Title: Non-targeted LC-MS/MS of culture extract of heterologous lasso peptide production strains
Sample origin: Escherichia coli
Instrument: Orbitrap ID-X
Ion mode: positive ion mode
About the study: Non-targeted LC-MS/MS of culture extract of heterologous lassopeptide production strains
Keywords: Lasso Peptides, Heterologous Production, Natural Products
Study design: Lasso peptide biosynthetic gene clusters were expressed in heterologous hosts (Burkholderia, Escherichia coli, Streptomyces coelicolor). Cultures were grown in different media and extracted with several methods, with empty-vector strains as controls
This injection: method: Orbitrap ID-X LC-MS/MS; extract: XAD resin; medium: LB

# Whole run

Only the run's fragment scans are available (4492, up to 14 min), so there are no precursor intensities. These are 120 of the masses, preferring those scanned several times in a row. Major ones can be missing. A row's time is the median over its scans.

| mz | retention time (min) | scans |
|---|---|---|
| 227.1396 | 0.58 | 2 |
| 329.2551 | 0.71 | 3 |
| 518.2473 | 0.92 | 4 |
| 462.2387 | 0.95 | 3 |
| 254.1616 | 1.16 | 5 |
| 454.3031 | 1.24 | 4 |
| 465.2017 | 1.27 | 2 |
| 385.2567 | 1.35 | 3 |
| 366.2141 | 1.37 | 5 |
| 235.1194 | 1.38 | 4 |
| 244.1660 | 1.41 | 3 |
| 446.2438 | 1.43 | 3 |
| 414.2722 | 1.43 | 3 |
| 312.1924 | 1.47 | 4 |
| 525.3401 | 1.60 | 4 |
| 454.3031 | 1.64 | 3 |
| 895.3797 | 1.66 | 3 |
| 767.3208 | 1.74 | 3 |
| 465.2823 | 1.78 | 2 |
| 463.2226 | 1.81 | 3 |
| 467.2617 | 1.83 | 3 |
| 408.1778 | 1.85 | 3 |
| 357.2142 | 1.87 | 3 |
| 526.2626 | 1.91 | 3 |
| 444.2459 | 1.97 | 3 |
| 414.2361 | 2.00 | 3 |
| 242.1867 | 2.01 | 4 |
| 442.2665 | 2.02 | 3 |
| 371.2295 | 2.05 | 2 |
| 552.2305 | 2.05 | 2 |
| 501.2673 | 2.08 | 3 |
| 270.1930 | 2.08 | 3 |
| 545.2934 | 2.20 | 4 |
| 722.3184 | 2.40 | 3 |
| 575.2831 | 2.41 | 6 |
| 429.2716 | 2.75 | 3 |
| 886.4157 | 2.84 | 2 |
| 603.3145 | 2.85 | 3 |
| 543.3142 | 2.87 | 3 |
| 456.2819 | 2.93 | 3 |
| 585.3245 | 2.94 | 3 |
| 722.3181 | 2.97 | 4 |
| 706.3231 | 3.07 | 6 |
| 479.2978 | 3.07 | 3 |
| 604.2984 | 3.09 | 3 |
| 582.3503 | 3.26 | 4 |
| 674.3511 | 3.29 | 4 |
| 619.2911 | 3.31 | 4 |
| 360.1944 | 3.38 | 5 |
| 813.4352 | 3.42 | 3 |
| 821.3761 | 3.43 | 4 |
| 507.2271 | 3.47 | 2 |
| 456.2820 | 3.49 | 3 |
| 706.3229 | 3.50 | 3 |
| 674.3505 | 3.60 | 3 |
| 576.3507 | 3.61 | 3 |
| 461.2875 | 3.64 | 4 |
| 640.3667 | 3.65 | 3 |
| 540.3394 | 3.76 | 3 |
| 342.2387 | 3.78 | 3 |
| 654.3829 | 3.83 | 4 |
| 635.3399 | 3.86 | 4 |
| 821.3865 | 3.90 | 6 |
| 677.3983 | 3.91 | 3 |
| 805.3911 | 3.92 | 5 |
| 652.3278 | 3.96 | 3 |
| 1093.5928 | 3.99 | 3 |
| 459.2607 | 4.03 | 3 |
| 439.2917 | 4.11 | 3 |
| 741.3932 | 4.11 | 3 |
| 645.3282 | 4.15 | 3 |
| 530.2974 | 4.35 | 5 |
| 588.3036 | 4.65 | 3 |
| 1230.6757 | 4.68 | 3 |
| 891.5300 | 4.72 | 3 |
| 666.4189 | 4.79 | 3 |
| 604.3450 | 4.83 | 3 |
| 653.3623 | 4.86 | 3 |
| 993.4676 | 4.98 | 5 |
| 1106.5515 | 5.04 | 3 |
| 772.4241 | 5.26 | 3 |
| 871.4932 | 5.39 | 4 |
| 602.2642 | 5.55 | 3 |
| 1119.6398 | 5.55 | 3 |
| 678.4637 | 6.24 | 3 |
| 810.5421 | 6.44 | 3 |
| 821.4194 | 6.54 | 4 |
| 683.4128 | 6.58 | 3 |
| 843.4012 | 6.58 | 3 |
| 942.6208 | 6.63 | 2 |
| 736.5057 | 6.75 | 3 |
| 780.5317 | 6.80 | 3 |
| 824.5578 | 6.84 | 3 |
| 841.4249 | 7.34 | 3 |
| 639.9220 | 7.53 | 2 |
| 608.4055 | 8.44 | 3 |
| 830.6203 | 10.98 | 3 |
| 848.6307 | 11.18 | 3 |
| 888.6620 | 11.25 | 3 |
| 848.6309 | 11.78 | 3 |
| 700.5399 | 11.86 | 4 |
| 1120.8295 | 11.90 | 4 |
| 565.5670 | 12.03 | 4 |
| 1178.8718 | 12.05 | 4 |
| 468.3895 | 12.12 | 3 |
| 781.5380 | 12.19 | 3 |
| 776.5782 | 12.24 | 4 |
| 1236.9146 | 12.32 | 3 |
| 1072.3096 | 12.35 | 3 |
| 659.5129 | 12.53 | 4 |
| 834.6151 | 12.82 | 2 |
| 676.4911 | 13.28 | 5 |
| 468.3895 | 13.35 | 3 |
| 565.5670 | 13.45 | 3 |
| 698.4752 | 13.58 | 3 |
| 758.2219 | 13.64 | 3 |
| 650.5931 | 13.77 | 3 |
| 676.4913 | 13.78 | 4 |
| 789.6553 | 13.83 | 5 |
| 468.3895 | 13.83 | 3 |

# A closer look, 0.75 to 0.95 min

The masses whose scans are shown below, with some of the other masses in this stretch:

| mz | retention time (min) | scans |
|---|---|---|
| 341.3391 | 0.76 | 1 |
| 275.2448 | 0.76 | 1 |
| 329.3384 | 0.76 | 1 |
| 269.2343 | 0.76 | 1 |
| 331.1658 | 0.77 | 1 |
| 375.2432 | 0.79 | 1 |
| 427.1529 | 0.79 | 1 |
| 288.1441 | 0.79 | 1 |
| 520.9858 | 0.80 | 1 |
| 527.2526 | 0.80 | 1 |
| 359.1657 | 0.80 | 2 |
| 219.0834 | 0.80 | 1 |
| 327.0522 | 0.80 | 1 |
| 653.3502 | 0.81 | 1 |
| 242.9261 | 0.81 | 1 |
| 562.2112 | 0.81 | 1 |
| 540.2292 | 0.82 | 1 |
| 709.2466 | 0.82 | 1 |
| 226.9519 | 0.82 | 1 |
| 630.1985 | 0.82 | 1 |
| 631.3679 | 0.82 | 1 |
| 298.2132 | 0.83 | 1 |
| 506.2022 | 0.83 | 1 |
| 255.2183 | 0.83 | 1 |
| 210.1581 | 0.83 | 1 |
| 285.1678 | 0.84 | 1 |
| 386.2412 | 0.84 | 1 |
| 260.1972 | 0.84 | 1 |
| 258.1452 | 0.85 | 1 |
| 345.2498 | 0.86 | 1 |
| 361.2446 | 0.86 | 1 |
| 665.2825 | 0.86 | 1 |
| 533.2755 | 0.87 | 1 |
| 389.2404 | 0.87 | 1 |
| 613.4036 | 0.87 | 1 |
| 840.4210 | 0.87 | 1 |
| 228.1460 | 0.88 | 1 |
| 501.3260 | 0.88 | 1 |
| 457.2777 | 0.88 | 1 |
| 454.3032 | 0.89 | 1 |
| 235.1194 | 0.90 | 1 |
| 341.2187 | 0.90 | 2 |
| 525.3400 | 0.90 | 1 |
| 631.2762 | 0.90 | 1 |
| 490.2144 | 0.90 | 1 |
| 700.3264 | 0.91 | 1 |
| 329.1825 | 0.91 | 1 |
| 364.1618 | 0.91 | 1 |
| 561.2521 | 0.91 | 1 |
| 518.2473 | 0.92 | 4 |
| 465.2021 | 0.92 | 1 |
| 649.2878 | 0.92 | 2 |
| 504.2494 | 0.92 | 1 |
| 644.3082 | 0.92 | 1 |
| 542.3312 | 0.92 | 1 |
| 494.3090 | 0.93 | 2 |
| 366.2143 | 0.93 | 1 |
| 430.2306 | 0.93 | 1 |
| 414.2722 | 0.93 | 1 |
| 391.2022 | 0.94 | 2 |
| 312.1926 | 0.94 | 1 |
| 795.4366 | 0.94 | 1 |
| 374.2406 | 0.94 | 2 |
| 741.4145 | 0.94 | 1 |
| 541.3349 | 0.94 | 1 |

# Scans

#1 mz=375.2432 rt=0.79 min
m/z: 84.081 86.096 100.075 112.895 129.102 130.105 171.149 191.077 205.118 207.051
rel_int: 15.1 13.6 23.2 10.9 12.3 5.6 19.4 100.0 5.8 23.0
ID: Ion C16H32N5O5+, likely [M+H]+ of C16H31N5O5; structure open. Likely class: Polypeptides. What was isolated is the M+1 isotope of that ion.

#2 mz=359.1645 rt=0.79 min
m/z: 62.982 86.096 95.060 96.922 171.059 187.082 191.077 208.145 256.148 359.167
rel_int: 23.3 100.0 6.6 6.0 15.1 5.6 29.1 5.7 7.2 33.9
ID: Low-mass fragments fit 95.060 C5H7N2+, 86.096 C5H12N+.

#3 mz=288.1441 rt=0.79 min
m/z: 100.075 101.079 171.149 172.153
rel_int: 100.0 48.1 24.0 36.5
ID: Ion formula probably C12H19N5NaO2+. Likely class: Carboxylic acids and derivatives. This ion alone may not settle the call.
Fragment ions: m/z 100.075 C5H10NO+ (loss of C7H9N4NaO); m/z 171.149 C9H19N2O+ (loss of C3N3NaO)

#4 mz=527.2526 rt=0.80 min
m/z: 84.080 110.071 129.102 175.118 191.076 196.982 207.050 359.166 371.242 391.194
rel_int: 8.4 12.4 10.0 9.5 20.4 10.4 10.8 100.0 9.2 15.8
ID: Low-mass fragments fit 110.071 C5H8N3+, 84.080 C5H10N+.

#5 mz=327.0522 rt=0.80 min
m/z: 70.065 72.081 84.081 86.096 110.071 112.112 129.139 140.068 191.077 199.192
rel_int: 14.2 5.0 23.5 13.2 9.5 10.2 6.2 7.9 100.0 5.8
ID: Low-mass fragments fit 112.112 C7H14N+, 110.071 C5H8N3+, 86.096 C5H12N+, 84.081 C5H10N+, 72.081 C4H10N+, 70.065 C4H8N+.

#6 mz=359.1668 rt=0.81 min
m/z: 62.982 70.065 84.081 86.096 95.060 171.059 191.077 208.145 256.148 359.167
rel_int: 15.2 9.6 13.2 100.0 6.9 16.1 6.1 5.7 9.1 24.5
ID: Low-mass fragments fit 95.060 C5H7N2+, 86.096 C5H12N+, 84.081 C5H10N+, 70.065 C4H8N+.

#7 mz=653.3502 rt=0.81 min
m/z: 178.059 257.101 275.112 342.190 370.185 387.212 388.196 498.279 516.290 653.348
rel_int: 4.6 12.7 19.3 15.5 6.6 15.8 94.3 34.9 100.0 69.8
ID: Ion C29H46N10NaO6+, likely [M+Na]+ of C29H46N10O6; structure open. Likely class: Polypeptides.
Fragment ions: m/z 370.185 C17H25N5NaO3+; m/z 387.212 C17H28N6NaO3+; m/z 516.290 C23H39N7NaO5+ (loss of C6H7N3O); m/z 653.348 precursor

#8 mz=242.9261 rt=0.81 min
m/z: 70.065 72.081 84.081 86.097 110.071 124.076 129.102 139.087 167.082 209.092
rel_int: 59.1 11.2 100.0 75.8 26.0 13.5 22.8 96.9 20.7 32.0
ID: Reads as inorganic or metal-containing ion. This scan alone may not settle the call.

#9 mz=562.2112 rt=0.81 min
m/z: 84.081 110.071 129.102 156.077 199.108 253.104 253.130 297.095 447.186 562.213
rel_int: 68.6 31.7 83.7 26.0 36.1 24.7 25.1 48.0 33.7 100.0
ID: Low-mass fragments fit 156.077 C6H10N3O2+, 129.102 C6H13N2O+, 110.071 C5H8N3+, 84.081 C5H10N+.

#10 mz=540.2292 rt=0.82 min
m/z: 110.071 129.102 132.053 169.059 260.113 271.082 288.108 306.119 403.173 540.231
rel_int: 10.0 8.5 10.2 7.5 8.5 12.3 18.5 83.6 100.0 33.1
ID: Ion formula probably C22H31N9NaO6+.
Fragment ions: m/z 110.071 C5H8N3+; m/z 129.102 C6H13N2O+; m/z 132.053 C5H7N3Na+; m/z 288.108 C13H14N5O3+; m/z 540.231 precursor

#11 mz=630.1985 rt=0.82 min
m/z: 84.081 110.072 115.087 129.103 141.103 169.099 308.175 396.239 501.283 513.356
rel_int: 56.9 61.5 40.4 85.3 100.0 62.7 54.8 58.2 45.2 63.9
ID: Low-mass fragments fit 84.081 C5H10N+.

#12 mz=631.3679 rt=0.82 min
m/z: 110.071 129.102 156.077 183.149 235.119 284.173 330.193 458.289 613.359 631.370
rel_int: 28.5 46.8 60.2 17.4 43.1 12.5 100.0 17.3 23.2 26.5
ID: Appears at about the same time as scan 7, and together they fit one molecule, C29H46N10O6, as [M+Na]+ there and [M+H]+ here. So this ion is probably C29H47N10O6+.
Chance of each structure for C29H46N10O6 [M+H]+: CC(C)CC(NC(=O)C1CCCN1C(=O)C(N)Cc1cnc[nH]1)C(=O)NC(CCCCN)C(=O)NC(Cc1cnc[nH]1)C(=O)O (in silico) 7%; CCC(C)C(NC(=O)C1CCCN1C(=O)C(N)Cc1cnc[nH]1)C(=O)NC(CCCCN)C(=O)NC(Cc1cnc[nH]1)C(=O)O (in silico) 3%; something else 90%
Fragment ions: m/z 110.071 C5H8N3+; m/z 129.102 C6H13N2O+; m/z 156.077 C6H10N3O2+; m/z 183.149 C10H19N2O+; m/z 235.119 C11H15N4O2+; m/z 330.193 C17H24N5O2+; m/z 631.370 precursor

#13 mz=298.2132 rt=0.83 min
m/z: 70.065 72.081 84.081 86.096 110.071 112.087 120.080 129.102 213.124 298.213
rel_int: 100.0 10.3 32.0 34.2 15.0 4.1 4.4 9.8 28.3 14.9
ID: Ion formula probably C15H28N3O3+.
Fragment ions: m/z 70.065 C4H8N+; m/z 72.081 C4H10N+; m/z 84.081 C5H10N+; m/z 86.096 C5H12N+; m/z 110.071 C5H8N3+ (loss of C10H20O3); m/z 112.087 C5H10N3+ (loss of C10H18O3); m/z 120.080 C8H10N+ (loss of C7H18N2O3); m/z 129.102 C6H13N2O+ (loss of C9H15NO2); m/z 213.124 C10H17N2O3+ (loss of C5H11N); m/z 298.213 precursor

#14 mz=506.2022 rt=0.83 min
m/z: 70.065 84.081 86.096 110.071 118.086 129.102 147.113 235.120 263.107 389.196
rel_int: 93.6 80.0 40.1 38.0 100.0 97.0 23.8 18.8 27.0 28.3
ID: Low-mass fragments fit 147.113 C6H15N2O2+, 129.102 C6H13N2O+, 118.086 C5H12NO2+, 110.071 C5H8N3+, 86.096 C5H12N+, 84.081 C5H10N+, 70.065 C4H8N+.

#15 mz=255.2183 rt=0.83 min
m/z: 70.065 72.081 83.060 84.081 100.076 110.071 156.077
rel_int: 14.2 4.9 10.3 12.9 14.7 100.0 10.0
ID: Formula candidates: C13H27N4O+, score 0.35. Low-mass fragments fit 110.071 C5H8N3+, 100.076 C5H10NO+, 84.081 C5H10N+, 83.060 C4H7N2+, 70.065 C4H8N+.

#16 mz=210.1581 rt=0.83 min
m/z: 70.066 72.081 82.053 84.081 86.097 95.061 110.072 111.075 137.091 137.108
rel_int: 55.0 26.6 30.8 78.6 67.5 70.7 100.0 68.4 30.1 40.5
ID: Low-mass fragments fit 86.097 C5H12N+, 84.081 C5H10N+, 72.081 C4H10N+, 70.066 C4H8N+.

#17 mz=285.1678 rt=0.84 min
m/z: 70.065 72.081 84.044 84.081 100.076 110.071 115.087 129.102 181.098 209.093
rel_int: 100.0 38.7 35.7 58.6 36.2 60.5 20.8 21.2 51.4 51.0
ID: Ion formula probably C11H21N6O3+. This ion alone may not settle the call.
Fragment ions: m/z 70.065 C4H8N+; m/z 72.081 C4H10N+; m/z 84.044 C4H6NO+; m/z 84.081 C5H10N+; m/z 100.076 C5H10NO+ (loss of C6H11N5O2); m/z 110.071 C5H8N3+ (loss of C6H13N3O3); m/z 115.087 C5H11N2O+ (loss of C6H10N4O2); m/z 129.102 C6H13N2O+ (loss of C5H8N4O2); m/z 181.098 C9H13N2O2+ (loss of C2H8N4O)

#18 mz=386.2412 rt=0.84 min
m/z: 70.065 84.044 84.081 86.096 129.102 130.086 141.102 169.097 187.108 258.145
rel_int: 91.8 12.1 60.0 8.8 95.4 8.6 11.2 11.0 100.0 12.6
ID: Ion C17H32N5O5+, likely [M+H]+ of C17H31N5O5; structure open. Likely class: Polypeptides.
Chance of each structure for C17H31N5O5 [M+H]+: CC(NC(=O)C1CCCN1C(=O)C(C)NC(=O)C(N)CCCCN)C(=O)O (in silico) 14%; CC(N)C(=O)NC(CCCCN)C(=O)N1CCCC1C(=O)NC(C)C(=O)O (in silico) 3%; something else 83%
Fragment ions: m/z 70.065 C4H8N+; m/z 84.044 C4H6NO+; m/z 84.081 C5H10N+; m/z 86.096 C5H12N+; m/z 129.102 C6H13N2O+; m/z 130.086 C6H12NO2+; m/z 141.102 C7H13N2O+; m/z 169.097 C8H13N2O2+; m/z 187.108 C8H15N2O3+ (loss of C9H17N3O2); m/z 258.145 C11H20N3O4+ (loss of C6H12N2O)

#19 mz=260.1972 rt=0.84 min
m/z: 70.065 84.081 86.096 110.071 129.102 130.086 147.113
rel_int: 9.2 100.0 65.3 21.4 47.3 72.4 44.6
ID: Ion C12H26N3O3+, likely [M+H]+ of C12H25N3O3; structure open. Likely class: Carboxylic acids and derivatives.
Chance of each structure for C12H25N3O3 [M+H]+: isoleucyl-lysine, CCC(C)C(N)C(=O)NC(CCCCN)C(=O)O 20%; leucyllysine, CC(C)CC(N)C(=O)NC(CCCCN)C(=O)O 12%; something else 68%
Fragment ions: m/z 70.065 C4H8N+ (loss of C8H18N2O3); m/z 84.081 C5H10N+ (loss of C7H16N2O3); m/z 86.096 C5H12N+ (loss of C7H14N2O3); m/z 110.071 C5H8N3+; m/z 129.102 C6H13N2O+ (loss of C6H13NO2); m/z 130.086 C6H12NO2+ (loss of C6H14N2O); m/z 147.113 C6H15N2O2+ (loss of C6H11NO)

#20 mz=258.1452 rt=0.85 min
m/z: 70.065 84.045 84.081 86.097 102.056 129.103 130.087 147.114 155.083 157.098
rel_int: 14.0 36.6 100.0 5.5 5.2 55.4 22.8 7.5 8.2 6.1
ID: Composition C11H20N3O4+; not identified further. Likely class: Carboxylic acids and derivatives.
Fragment ions: m/z 70.065 C4H8N+ (loss of C7H12N2O4); m/z 84.045 C4H6NO+ (loss of C7H14N2O3); m/z 84.081 C5H10N+ (loss of C6H10N2O4); m/z 86.097 C5H12N+ (loss of C6H8N2O4); m/z 102.056 C4H8NO2+ (loss of C7H12N2O2); m/z 129.103 C6H13N2O+ (loss of C5H7NO3); m/z 130.087 C6H12NO2+ (loss of C5H8N2O2)

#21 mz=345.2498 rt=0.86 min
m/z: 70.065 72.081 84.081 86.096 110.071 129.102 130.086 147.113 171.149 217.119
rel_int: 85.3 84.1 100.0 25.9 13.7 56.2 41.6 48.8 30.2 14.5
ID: Tentatively valylvalyllysine, CC(C)C(N)C(=O)NC(C(=O)NC(CCCCN)C(=O)O)C(C)C or a related isomer (C16H32N4O4, [M+H]+). Likely class: Polypeptides.
Fragment ions: m/z 70.065 C4H8N+; m/z 72.081 C4H10N+; m/z 84.081 C5H10N+; m/z 86.096 C5H12N+; m/z 110.071 C5H8N3+; m/z 129.102 C6H13N2O+; m/z 130.086 C6H12NO2+; m/z 147.113 C6H15N2O2+ (loss of C10H18N2O2); m/z 171.149 C9H19N2O+ (loss of C7H14N2O3); m/z 217.119 C9H17N2O4+ (loss of C7H16N2)

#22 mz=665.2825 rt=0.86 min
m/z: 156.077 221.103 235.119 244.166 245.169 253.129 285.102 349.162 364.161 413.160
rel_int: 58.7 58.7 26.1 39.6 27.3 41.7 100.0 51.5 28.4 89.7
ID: Low-mass fragments fit 156.077 C6H10N3O2+.

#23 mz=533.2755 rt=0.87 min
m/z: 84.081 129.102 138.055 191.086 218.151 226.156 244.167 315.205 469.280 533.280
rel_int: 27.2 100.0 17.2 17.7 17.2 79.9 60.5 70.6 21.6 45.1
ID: Ion C22H41N6O7S+, likely [M+H]+ of C22H40N6O7S; structure open. Likely class: Polypeptides.
Fragment ions: m/z 84.081 C5H10N+; m/z 129.102 C6H13N2O+; m/z 138.055 C7H8NO2+; m/z 533.280 precursor

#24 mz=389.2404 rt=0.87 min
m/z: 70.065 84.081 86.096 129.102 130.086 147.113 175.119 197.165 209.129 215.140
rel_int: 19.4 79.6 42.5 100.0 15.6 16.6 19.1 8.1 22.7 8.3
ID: Tentatively glutamylleucyllysine, CC(C)CC(NC(=O)C(N)CCC(=O)O)C(=O)NC(CCCCN)C(=O)O or a related isomer (C17H32N4O6, [M+H]+). Likely class: Polypeptides.
Chance of each structure for C17H32N4O6 [M+H]+: glutamylleucyllysine, CC(C)CC(NC(=O)C(N)CCC(=O)O)C(=O)NC(CCCCN)C(=O)O 21%; leucylglutamyllysine, CC(C)CC(N)C(=O)NC(CCC(=O)O)C(=O)NC(CCCCN)C(=O)O 9%; glutamylisoleucyllysine, CCC(C)C(NC(=O)C(N)CCC(=O)O)C(=O)NC(CCCCN)C(=O)O 6%; IEK, CCC(C)C(N)C(=O)NC(CCC(=O)O)C(=O)NC(CCCCN)C(=O)O 4%; something else 60%
Fragment ions: m/z 70.065 C4H8N+; m/z 84.081 C5H10N+; m/z 86.096 C5H12N+; m/z 129.102 C6H13N2O+; m/z 130.086 C6H12NO2+; m/z 147.113 C6H15N2O2+; m/z 175.119 C6H15N4O2+; m/z 197.165 C11H21N2O+ (loss of C6H12N2O5); m/z 209.129 C11H17N2O2+ (loss of C6H16N2O4); m/z 215.140 C10H19N2O3+ (loss of C7H14N2O3)

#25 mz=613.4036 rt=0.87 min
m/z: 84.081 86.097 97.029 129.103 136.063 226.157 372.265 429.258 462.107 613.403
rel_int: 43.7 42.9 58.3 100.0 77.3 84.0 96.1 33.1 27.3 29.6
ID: Low-mass fragments fit 97.029 C5H5O2+, 86.097 C5H12N+, 84.081 C5H10N+.

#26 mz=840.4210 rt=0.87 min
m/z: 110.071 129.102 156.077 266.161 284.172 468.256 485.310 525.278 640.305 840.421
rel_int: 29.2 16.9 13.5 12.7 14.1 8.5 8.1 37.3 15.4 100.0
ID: Low-mass fragments fit 156.077 C6H10N3O2+, 129.102 C6H13N2O+, 110.071 C5H8N3+.

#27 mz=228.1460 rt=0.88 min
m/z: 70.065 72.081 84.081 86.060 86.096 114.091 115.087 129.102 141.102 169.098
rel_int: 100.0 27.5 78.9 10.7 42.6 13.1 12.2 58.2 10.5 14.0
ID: Ion C9H18N5O2+, likely [M+H]+ of C9H17N5O2; structure open. This scan alone may not settle the call.
Chance of each structure for C9H17N5O2 [M+H]+: CC1NC(=O)C(CCCNC(=N)N)NC1=O (in silico) 11%; something else 89%
Fragment ions: m/z 70.065 C4H8N+ (loss of C5H10N4O2); m/z 72.081 C4H10N+ (loss of C5H8N4O2); m/z 84.081 C5H10N+ (loss of C4H8N4O2); m/z 86.060 C4H8NO+ (loss of C5H10N4O); m/z 86.096 C5H12N+ (loss of C4H6N4O2); m/z 114.091 C6H12NO+ (loss of C3H6N4O); m/z 115.087 C5H11N2O+ (loss of C4H7N3O); m/z 129.102 C6H13N2O+ (loss of C3H5N3O); m/z 141.102 C7H13N2O+ (loss of C2H5N3O); m/z 169.098 C8H13N2O2+ (loss of CH5N3)

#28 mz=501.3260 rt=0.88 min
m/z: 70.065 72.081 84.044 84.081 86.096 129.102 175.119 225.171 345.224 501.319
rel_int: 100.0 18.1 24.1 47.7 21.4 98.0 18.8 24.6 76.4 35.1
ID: Formula candidates: C20H41N10O5+, score 0.20. Low-mass fragments fit 129.102 C6H13N2O+, 86.096 C5H12N+, 84.081 C5H10N+, 84.044 C4H6NO+, 72.081 C4H10N+, 70.065 C4H8N+.

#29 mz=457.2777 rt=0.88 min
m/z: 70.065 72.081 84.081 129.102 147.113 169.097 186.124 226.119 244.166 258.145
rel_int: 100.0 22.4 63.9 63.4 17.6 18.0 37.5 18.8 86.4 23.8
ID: Ion C20H37N6O6+, likely [M+H]+ of C20H36N6O6; structure open.
Fragment ions: m/z 70.065 C4H8N+; m/z 72.081 C4H10N+; m/z 84.081 C5H10N+; m/z 129.102 C6H13N2O+; m/z 147.113 C6H15N2O2+; m/z 169.097 C8H13N2O2+; m/z 186.124 C8H16N3O2+; m/z 226.119 C10H16N3O3+; m/z 244.166 C11H22N3O3+; m/z 258.145 C11H20N3O4+ (loss of C9H17N3O2)

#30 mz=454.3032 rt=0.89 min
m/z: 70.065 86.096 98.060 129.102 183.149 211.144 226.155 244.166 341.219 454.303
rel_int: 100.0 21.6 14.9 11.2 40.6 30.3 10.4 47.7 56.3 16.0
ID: Ion C22H40N5O5+, likely [M+H]+ of C22H39N5O5; structure open. Likely class: Polypeptides.
Chance of each structure for C22H39N5O5 [M+H]+: CCC(C)C(N)C(=O)N1CCCC1C(=O)N1CCCC1C(=O)NC(CCCCN)C(=O)O (in silico) 20%; something else 80%
Fragment ions: m/z 70.065 C4H8N+; m/z 86.096 C5H12N+; m/z 98.060 C5H8NO+; m/z 129.102 C6H13N2O+; m/z 183.149 C10H19N2O+; m/z 211.144 C11H19N2O2+; m/z 226.155 C11H20N3O2+; m/z 244.166 C11H22N3O3+; m/z 341.219 C16H29N4O4+ (loss of C6H11NO); m/z 454.303 precursor

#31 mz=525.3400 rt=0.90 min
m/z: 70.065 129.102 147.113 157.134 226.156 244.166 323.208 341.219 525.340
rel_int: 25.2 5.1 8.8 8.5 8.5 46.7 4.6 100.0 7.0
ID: Ion C25H45N6O6+, likely [M+H]+ of C25H44N6O6; structure open. Likely class: Polypeptides.
Chance of each structure for C25H44N6O6 [M+H]+: CCC(C)C(NC(=O)C(C)N)C(=O)N1CCCC1C(=O)N1CCCC1C(=O)NC(CCCCN)C(=O)O (in silico) 15%; CC(C)CC(NC(=O)C(C)N)C(=O)N1CCCC1C(=O)N1CCCC1C(=O)NC(CCCCN)C(=O)O (in silico) 9%; something else 76%
Fragment ions: m/z 70.065 C4H8N+; m/z 129.102 C6H13N2O+; m/z 147.113 C6H15N2O2+; m/z 157.134 C8H17N2O+; m/z 226.156 C11H20N3O2+; m/z 244.166 C11H22N3O3+; m/z 323.208 C16H27N4O3+; m/z 341.219 C16H29N4O4+ (loss of C9H16N2O2); m/z 525.340 precursor

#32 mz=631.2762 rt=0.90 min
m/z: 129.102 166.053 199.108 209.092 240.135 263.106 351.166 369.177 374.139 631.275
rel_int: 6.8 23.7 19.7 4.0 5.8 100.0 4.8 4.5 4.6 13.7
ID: Ion C26H43N6O10S+, likely [M+H]+ of C26H42N6O10S; structure open. Likely class: Polypeptides.
Chance of each structure for C26H42N6O10S [M+H]+: CS(=O)CCC(NC(=O)C1CCCN1C(=O)C(CCC(=O)O)NC(=O)C(CCCCN)NC(=O)C1CCC(=O)N1)C(=O)O (in silico) 23%; something else 77%
Fragment ions: m/z 129.102 C6H13N2O+; m/z 166.053 C5H12NO3S+; m/z 199.108 C9H15N2O3+; m/z 209.092 C10H13N2O3+; m/z 240.135 C11H18N3O3+; m/z 369.177 C16H25N4O6+; m/z 631.275 precursor

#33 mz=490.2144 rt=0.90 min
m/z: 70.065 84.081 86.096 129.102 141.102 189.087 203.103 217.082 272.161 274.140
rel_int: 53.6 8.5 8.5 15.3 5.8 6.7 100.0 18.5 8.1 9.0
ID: Ion C19H32N5O10+, likely [M+H]+ of C19H31N5O10; structure open. Likely class: Polypeptides.
Fragment ions: m/z 70.065 C4H8N+; m/z 84.081 C5H10N+; m/z 86.096 C5H12N+; m/z 129.102 C6H13N2O+; m/z 141.102 C7H13N2O+; m/z 189.087 C7H13N2O4+; m/z 203.103 C8H15N2O4+; m/z 217.082 C8H13N2O5+; m/z 272.161 C12H22N3O4+; m/z 274.140 C11H20N3O5+

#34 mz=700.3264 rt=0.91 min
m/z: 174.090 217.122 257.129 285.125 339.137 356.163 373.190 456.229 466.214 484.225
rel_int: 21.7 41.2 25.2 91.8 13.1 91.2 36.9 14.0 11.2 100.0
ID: Formula only (level 4): C37H42FN7O6, [M+H]+.
Fragment ions: m/z 217.122 C14H17O2+; m/z 373.190 C24H25N2O2+

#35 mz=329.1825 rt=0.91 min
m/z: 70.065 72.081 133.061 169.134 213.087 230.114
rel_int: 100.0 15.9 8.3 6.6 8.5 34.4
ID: Tentatively Val-Pro-Asn, CC(C)C(N)C(=O)N1CCCC1C(=O)NC(CC(N)=O)C(=O)O or a related isomer (C14H24N4O5, [M+H]+).
Fragment ions: m/z 70.065 C4H8N+; m/z 72.081 C4H10N+; m/z 133.061 C4H9N2O3+ (loss of C10H16N2O2); m/z 169.134 C9H17N2O+ (loss of C5H8N2O4); m/z 213.087 C9H13N2O4+ (loss of C5H12N2O); m/z 230.114 C9H16N3O4+ (loss of C5H9NO)

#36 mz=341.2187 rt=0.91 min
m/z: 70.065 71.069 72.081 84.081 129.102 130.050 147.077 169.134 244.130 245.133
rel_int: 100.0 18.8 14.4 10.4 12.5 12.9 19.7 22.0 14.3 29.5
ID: Ion C16H29N4O4+, likely [M+H]+ of C16H28N4O4; structure open.
Chance of each structure for C16H28N4O4 [M+H]+: Lys-Pro-Pro, NCCCCC(N)C(=O)N1CCCC1C(=O)N1CCCC1C(=O)O 9%; Pro-Lys-Pro, NCCCCC(NC(=O)C1CCCN1)C(=O)N1CCCC1C(=O)O 3%; something else 88%
Fragment ions: m/z 70.065 C4H8N+; m/z 72.081 C4H10N+; m/z 84.081 C5H10N+; m/z 129.102 C6H13N2O+; m/z 130.050 C5H8NO3+; m/z 147.077 C5H11N2O3+ (loss of C11H18N2O); m/z 169.134 C9H17N2O+ (loss of C7H12N2O3); m/z 244.130 C10H18N3O4+ (loss of C6H11N)

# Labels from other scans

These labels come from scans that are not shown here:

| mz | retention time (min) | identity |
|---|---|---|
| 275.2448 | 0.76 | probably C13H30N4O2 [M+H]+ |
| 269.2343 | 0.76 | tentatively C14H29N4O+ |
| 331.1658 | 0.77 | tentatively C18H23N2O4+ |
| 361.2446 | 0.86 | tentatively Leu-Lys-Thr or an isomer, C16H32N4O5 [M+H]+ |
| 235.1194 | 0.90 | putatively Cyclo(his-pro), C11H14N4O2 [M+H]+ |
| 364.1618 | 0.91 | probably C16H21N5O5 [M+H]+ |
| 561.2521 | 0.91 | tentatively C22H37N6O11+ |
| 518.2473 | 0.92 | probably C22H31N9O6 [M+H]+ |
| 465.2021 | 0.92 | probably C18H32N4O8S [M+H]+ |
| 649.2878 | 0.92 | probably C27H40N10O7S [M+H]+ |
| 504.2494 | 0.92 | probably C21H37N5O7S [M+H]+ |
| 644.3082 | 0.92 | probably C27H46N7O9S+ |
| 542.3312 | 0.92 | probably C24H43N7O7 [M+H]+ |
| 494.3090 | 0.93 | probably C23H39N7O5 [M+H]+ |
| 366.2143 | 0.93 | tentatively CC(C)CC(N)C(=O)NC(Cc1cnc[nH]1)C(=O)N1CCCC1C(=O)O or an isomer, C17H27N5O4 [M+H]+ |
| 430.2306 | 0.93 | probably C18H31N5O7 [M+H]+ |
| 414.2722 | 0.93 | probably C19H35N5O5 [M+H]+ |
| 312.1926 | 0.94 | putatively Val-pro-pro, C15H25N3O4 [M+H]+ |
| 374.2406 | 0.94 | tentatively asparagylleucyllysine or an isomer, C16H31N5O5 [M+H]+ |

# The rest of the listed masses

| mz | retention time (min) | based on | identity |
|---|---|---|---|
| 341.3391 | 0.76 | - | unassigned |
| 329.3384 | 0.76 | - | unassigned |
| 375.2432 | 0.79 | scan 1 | perhaps an isotope peak of C16H32N5O5+ |
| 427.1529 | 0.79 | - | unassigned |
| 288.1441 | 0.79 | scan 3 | tentatively C12H19N5NaO2+ |
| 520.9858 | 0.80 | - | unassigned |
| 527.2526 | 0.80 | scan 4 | unassigned |
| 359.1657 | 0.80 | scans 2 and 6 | unassigned |
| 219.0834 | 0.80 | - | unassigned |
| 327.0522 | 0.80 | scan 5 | unassigned |
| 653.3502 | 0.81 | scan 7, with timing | probably [M+Na]+ of the molecule that gives 631.3679 (C29H46N10O6) |
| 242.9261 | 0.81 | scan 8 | probably an inorganic or metal-containing ion |
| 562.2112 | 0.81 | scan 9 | unassigned |
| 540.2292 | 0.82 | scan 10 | tentatively C22H31N9NaO6+ |
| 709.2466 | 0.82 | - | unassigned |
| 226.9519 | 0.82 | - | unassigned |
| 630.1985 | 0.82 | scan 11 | unassigned |
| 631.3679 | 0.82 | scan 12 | probably C29H46N10O6 [M+H]+ |
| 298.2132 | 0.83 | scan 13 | tentatively C15H28N3O3+ |
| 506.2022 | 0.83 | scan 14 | unassigned |
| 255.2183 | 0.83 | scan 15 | unassigned |
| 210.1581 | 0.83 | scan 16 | unassigned |
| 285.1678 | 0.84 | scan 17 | tentatively C11H21N6O3+ |
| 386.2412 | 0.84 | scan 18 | probably C17H31N5O5 [M+H]+ |
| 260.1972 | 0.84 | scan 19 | probably C12H25N3O3 [M+H]+ |
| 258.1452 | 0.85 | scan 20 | C11H20N3O4+ |
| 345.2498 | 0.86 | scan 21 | tentatively valylvalyllysine or an isomer, C16H32N4O4 [M+H]+ |
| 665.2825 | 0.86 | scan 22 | unassigned |
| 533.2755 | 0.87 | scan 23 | probably C22H40N6O7S [M+H]+ |
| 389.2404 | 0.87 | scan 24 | tentatively glutamylleucyllysine or an isomer, C17H32N4O6 [M+H]+ |
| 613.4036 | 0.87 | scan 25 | unassigned |
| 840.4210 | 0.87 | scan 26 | unassigned |
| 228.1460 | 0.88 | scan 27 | probably C9H17N5O2 [M+H]+ |
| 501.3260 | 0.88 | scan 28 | unassigned |
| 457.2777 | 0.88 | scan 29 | probably C20H36N6O6 [M+H]+ |
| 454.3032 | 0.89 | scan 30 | probably C22H39N5O5 [M+H]+ |
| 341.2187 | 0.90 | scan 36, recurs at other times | probably C16H28N4O4 [M+H]+ (perhaps background, or a peak's tail) |
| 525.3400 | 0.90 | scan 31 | probably C25H44N6O6 [M+H]+ |
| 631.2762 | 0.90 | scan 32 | probably C26H42N6O10S [M+H]+ |
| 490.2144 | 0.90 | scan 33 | probably C19H31N5O10 [M+H]+ |
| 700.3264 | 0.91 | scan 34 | probably C37H42FN7O6 [M+H]+ |
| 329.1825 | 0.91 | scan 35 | tentatively Val-Pro-Asn or an isomer, C14H24N4O5 [M+H]+ |
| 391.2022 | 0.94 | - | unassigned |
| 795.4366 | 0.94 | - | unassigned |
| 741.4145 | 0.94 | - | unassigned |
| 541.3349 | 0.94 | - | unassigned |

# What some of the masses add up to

- At 0.82 min, 2 masses probably come from one molecule, C29H46N10O6: 631.3679 [M+H]+ and 653.3502 [M+Na]+.